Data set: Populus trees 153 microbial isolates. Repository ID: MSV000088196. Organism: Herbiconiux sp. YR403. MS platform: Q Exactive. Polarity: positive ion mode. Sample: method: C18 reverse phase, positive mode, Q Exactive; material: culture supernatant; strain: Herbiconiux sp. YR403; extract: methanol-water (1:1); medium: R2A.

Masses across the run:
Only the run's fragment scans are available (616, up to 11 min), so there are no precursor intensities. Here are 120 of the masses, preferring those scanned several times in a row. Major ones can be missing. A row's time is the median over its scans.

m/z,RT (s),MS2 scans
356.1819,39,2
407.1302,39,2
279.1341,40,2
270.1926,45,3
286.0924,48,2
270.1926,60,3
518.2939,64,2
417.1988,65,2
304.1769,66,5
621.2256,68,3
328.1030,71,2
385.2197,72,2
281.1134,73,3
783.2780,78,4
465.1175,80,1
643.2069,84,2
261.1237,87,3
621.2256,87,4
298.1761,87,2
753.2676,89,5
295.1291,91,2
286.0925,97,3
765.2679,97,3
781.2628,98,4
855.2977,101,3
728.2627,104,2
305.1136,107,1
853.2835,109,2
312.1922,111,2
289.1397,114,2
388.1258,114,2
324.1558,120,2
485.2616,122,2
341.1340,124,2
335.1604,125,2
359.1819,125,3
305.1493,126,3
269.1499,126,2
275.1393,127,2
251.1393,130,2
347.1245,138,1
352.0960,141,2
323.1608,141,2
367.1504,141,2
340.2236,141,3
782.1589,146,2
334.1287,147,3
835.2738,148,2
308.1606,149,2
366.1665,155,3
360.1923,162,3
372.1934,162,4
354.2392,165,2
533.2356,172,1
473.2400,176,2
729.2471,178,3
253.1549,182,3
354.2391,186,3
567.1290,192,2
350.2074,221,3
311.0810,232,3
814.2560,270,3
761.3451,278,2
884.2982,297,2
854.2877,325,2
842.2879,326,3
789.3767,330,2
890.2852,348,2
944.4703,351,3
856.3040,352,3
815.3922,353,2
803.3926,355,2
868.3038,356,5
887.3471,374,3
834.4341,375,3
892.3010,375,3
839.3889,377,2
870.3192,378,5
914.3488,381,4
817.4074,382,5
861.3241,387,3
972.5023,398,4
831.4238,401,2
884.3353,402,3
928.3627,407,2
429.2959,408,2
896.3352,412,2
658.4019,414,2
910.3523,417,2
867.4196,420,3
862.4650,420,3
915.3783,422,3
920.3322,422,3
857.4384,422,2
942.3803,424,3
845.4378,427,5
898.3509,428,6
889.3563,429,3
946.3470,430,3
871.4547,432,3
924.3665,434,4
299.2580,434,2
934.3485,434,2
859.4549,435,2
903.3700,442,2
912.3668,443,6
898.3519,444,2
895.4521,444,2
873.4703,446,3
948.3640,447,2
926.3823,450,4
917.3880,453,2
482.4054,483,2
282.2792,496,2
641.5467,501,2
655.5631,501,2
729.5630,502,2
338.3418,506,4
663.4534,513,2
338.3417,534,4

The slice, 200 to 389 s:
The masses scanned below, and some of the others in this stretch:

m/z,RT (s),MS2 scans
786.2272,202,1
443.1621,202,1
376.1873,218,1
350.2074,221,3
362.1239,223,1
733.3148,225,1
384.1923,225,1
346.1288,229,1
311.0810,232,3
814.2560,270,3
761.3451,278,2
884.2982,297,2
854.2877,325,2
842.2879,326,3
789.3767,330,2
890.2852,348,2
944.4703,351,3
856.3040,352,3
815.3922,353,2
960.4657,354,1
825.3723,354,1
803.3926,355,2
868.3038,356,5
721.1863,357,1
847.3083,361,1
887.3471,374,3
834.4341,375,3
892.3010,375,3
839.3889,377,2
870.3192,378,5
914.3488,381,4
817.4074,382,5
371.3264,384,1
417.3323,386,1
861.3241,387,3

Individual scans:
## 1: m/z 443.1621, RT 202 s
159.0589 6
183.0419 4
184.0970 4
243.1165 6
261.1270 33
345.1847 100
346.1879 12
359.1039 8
Ion C16H32N2O8PS+, likely [M+H]+ of C16H31N2O8PS; structure open. Class: Carboxylic acids and derivatives.
Possible structures for C16H31N2O8PS [M+H]+ (probability): CCCCC(=O)SCCNC(=O)CCNC(=O)C(O)C(C)(C)COP(=O)(O)O (in silico), p=13% | CC(C)CC(=O)SCCNC(=O)CCNC(=O)C(O)C(C)(C)COP(=O)(O)O (in silico), p=6% | not listed, p=81%
Fragment ions: 359.1039 C11H24N2O7PS+ loss of C5H8O | 345.1847 C16H29N2O4S+ loss of H3PO4 | 261.1270 C11H21N2O3S+ loss of C5H11O5P | 243.1165 C11H19N2O2S+ | 184.0970 C9H14NO3+ | 159.0589 C6H11N2OS+

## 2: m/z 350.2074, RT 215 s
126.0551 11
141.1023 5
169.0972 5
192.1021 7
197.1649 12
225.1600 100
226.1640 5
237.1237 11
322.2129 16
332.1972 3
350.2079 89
Ion C18H28N3O4+, likely [M+H]+ of C18H27N3O4; structure open.
Fragment ions: 350.2079 precursor | 322.2129 C17H28N3O3+ loss of CO | 237.1237 C12H17N2O3+ loss of C6H11NO | 225.1600 C12H21N2O2+ loss of C6H7NO2 | 197.1649 C11H21N2O+ loss of C7H7NO3 | 192.1021 C11H14NO2+ loss of C7H14N2O2 | 169.0972 C8H13N2O2+ loss of C10H15NO2 | 141.1023 C7H13N2O+ | 126.0551 C6H8NO2+

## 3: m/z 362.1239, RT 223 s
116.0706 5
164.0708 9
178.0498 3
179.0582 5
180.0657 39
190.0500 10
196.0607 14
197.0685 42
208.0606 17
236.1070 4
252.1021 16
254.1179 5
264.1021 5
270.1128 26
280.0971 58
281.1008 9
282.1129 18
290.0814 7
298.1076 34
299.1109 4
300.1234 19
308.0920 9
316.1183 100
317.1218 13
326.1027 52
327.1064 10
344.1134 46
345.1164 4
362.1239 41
Ion C18H20NO7+, likely [M+H]+ of C18H19NO7; structure open.
Fragment ions: 362.1239 precursor | 344.1134 C18H18NO6+ loss of H2O | 326.1027 C18H16NO5+ loss of 2 H2O | 316.1183 C17H18NO5+ loss of CH2O2 | 308.0920 C18H14NO4+ loss of 3 H2O | 300.1234 C17H18NO4+ loss of CH2O3 | 298.1076 C17H16NO4+ loss of CH2O2 + H2O | 290.0814 C18H12NO3+ | 282.1129 C17H16NO3+ loss of CH4O4 | 280.0971 C17H14NO3+ | 270.1128 C16H16NO3+ loss of C2H4O4 | 264.1021 C17H14NO2+ | 254.1179 C16H16NO2+ loss of C2H4O5 | 252.1021 C16H14NO2+ loss of C2H6O5 | 208.0606 C10H10NO4+ loss of C8H10O3 | 197.0685 C9H11NO4+• | 196.0607 C9H10NO4+ loss of C9H10O3 | 190.0500 C10H8NO3+ loss of C8H12O4 | 180.0657 C9H10NO3+ loss of C9H10O4 | 164.0708 C9H10NO2+ loss of C9H10O5 | 116.0706 C5H10NO2+

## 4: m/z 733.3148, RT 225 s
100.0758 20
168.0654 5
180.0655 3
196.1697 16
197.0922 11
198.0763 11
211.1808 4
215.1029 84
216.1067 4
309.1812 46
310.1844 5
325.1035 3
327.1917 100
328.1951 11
Formula candidates: C31H49N4O16+ 0.18. Low-mass fragments fit 100.0758 C5H10NO+.

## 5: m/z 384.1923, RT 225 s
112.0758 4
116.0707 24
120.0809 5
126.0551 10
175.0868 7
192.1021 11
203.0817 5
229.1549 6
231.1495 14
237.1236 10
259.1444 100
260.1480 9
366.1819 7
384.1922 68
Ion C21H26N3O4+, likely [M+H]+ of C21H25N3O4; structure open. Class: Carboxylic acids and derivatives.
Fragment ions: 384.1922 precursor | 366.1819 C21H24N3O3+ loss of H2O | 259.1444 C15H19N2O2+ loss of C6H7NO2 | 237.1236 C12H17N2O3+ loss of C9H9NO | 231.1495 C14H19N2O+ loss of C7H7NO3 | 229.1549 C11H21N2O3+ loss of C10H5NO | 203.0817 C11H11N2O2+ loss of C10H15NO2 | 192.1021 C11H14NO2+ loss of C10H12N2O2 | 175.0868 C10H11N2O+ | 126.0551 C6H8NO2+ | 120.0809 C8H10N+ | 116.0707 C5H10NO2+ | 112.0758 C6H10NO+

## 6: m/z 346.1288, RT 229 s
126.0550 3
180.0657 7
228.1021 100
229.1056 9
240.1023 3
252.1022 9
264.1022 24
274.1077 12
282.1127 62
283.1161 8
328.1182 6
Ion C18H20NO6+, likely [M+H]+ of C18H19NO6; structure open.
Fragment ions: 328.1182 C18H18NO5+ loss of H2O | 282.1127 C17H16NO3+ loss of CH2O2 + H2O | 274.1077 C15H16NO4+ loss of C3H4O2 | 264.1022 C17H14NO2+ | 252.1022 C16H14NO2+ loss of C2H6O4 | 228.1021 C14H14NO2+ loss of C4H6O4 | 180.0657 C9H10NO3+ loss of C9H10O3

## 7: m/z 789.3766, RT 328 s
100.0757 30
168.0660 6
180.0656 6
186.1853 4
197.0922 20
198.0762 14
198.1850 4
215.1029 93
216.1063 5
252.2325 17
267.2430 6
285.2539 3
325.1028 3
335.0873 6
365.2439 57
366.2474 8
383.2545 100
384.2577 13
Low-mass fragments fit 168.0660 C8H10NO3+, 100.0757 C5H10NO+.

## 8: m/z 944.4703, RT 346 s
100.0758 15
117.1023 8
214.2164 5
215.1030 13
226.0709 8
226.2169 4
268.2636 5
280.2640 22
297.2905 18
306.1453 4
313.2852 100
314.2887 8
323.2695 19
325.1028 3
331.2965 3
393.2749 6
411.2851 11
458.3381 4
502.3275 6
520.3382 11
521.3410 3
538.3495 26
Low-mass fragments fit 117.1023 C5H13N2O+, 100.0758 C5H10NO+.

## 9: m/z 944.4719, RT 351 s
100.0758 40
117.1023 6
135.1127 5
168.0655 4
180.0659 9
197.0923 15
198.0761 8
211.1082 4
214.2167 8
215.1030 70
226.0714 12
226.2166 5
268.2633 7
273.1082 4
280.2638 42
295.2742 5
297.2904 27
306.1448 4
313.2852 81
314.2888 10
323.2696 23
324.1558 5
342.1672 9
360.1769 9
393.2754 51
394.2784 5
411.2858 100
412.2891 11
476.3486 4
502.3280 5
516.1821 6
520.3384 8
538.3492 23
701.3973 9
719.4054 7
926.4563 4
Low-mass fragments fit 117.1023 C5H13N2O+, 100.0758 C5H10NO+.

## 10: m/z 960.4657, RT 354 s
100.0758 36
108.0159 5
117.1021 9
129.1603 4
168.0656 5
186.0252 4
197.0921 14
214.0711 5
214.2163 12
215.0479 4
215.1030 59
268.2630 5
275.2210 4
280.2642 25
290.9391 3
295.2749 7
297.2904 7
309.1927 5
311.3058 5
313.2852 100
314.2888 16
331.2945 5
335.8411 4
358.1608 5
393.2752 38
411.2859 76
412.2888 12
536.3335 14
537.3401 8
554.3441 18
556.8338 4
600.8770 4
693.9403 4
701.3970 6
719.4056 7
Low-mass fragments fit 117.1021 C5H13N2O+, 100.0758 C5H10NO+.

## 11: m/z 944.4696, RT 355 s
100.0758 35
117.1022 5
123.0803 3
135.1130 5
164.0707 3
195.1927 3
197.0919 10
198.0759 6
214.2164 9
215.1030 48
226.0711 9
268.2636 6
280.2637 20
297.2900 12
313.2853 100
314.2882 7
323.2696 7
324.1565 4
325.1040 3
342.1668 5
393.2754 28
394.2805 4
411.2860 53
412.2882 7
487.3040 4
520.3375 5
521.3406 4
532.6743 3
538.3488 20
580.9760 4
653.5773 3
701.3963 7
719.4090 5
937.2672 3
Low-mass fragments fit 117.1022 C5H13N2O+, 100.0758 C5H10NO+.

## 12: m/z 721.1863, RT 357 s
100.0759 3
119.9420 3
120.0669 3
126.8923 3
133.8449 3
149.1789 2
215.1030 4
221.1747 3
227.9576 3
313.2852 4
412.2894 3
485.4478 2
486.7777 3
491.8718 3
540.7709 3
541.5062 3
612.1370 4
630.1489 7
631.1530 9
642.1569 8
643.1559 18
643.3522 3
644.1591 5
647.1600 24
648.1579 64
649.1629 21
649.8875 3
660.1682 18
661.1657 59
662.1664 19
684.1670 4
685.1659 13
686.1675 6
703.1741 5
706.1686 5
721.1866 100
Precursor loses 2 H2O to 685.1659, C2H4O2 to 661.1657. Low-mass fragments fit 100.0759 C5H10NO+.

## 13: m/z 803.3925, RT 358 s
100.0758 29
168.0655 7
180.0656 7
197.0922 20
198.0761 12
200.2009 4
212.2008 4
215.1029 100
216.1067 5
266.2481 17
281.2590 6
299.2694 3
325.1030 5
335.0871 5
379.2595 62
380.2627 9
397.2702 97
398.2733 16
Low-mass fragments fit 168.0655 C8H10NO3+, 100.0758 C5H10NO+.

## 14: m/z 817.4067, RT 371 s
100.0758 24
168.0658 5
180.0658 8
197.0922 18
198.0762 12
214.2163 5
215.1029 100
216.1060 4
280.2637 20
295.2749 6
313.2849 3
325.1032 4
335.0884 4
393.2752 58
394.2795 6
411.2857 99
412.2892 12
Low-mass fragments fit 168.0658 C8H10NO3+, 100.0758 C5H10NO+.

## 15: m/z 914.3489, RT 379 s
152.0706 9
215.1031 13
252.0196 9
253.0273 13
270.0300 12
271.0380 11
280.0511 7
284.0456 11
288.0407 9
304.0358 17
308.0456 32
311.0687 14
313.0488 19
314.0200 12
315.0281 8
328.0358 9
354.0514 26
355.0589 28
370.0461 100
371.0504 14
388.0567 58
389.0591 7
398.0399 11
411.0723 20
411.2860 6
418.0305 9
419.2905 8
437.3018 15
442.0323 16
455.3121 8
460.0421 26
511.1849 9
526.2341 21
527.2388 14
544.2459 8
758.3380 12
Low-mass fragments fit 152.0706 C8H10NO2+.

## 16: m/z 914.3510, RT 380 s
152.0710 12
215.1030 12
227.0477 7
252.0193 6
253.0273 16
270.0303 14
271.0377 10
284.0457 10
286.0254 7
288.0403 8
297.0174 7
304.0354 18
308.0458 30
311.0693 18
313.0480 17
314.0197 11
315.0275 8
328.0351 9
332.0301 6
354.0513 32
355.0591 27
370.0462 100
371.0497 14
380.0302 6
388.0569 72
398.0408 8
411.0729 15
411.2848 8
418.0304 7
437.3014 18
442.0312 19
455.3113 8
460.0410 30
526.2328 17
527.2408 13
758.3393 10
Low-mass fragments fit 152.0710 C8H10NO2+.

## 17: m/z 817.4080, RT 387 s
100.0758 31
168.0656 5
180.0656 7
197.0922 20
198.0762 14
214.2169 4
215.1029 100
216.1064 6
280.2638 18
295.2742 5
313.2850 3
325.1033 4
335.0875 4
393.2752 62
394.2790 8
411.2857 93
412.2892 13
Low-mass fragments fit 168.0656 C8H10NO3+, 100.0758 C5H10NO+.

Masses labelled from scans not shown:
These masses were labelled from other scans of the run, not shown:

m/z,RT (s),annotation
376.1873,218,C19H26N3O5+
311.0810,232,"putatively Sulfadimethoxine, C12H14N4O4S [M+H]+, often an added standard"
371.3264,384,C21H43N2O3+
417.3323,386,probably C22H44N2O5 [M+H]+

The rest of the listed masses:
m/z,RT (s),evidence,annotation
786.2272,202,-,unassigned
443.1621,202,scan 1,probably C16H31N2O8PS [M+H]+
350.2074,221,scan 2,probably C18H27N3O4 [M+H]+
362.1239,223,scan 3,probably C18H19NO7 [M+H]+
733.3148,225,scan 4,unassigned
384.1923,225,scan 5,probably C21H25N3O4 [M+H]+
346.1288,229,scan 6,probably C18H19NO6 [M+H]+
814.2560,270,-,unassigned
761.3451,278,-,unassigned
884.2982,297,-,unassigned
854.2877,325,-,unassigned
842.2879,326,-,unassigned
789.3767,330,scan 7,unassigned
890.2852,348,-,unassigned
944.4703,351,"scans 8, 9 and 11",unassigned
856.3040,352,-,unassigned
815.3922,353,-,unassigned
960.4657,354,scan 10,unassigned
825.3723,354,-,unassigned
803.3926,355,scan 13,unassigned
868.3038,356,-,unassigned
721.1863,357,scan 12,unassigned
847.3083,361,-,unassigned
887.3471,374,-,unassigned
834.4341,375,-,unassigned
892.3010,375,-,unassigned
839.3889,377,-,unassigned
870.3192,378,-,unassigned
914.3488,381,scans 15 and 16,unassigned
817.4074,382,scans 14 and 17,unassigned
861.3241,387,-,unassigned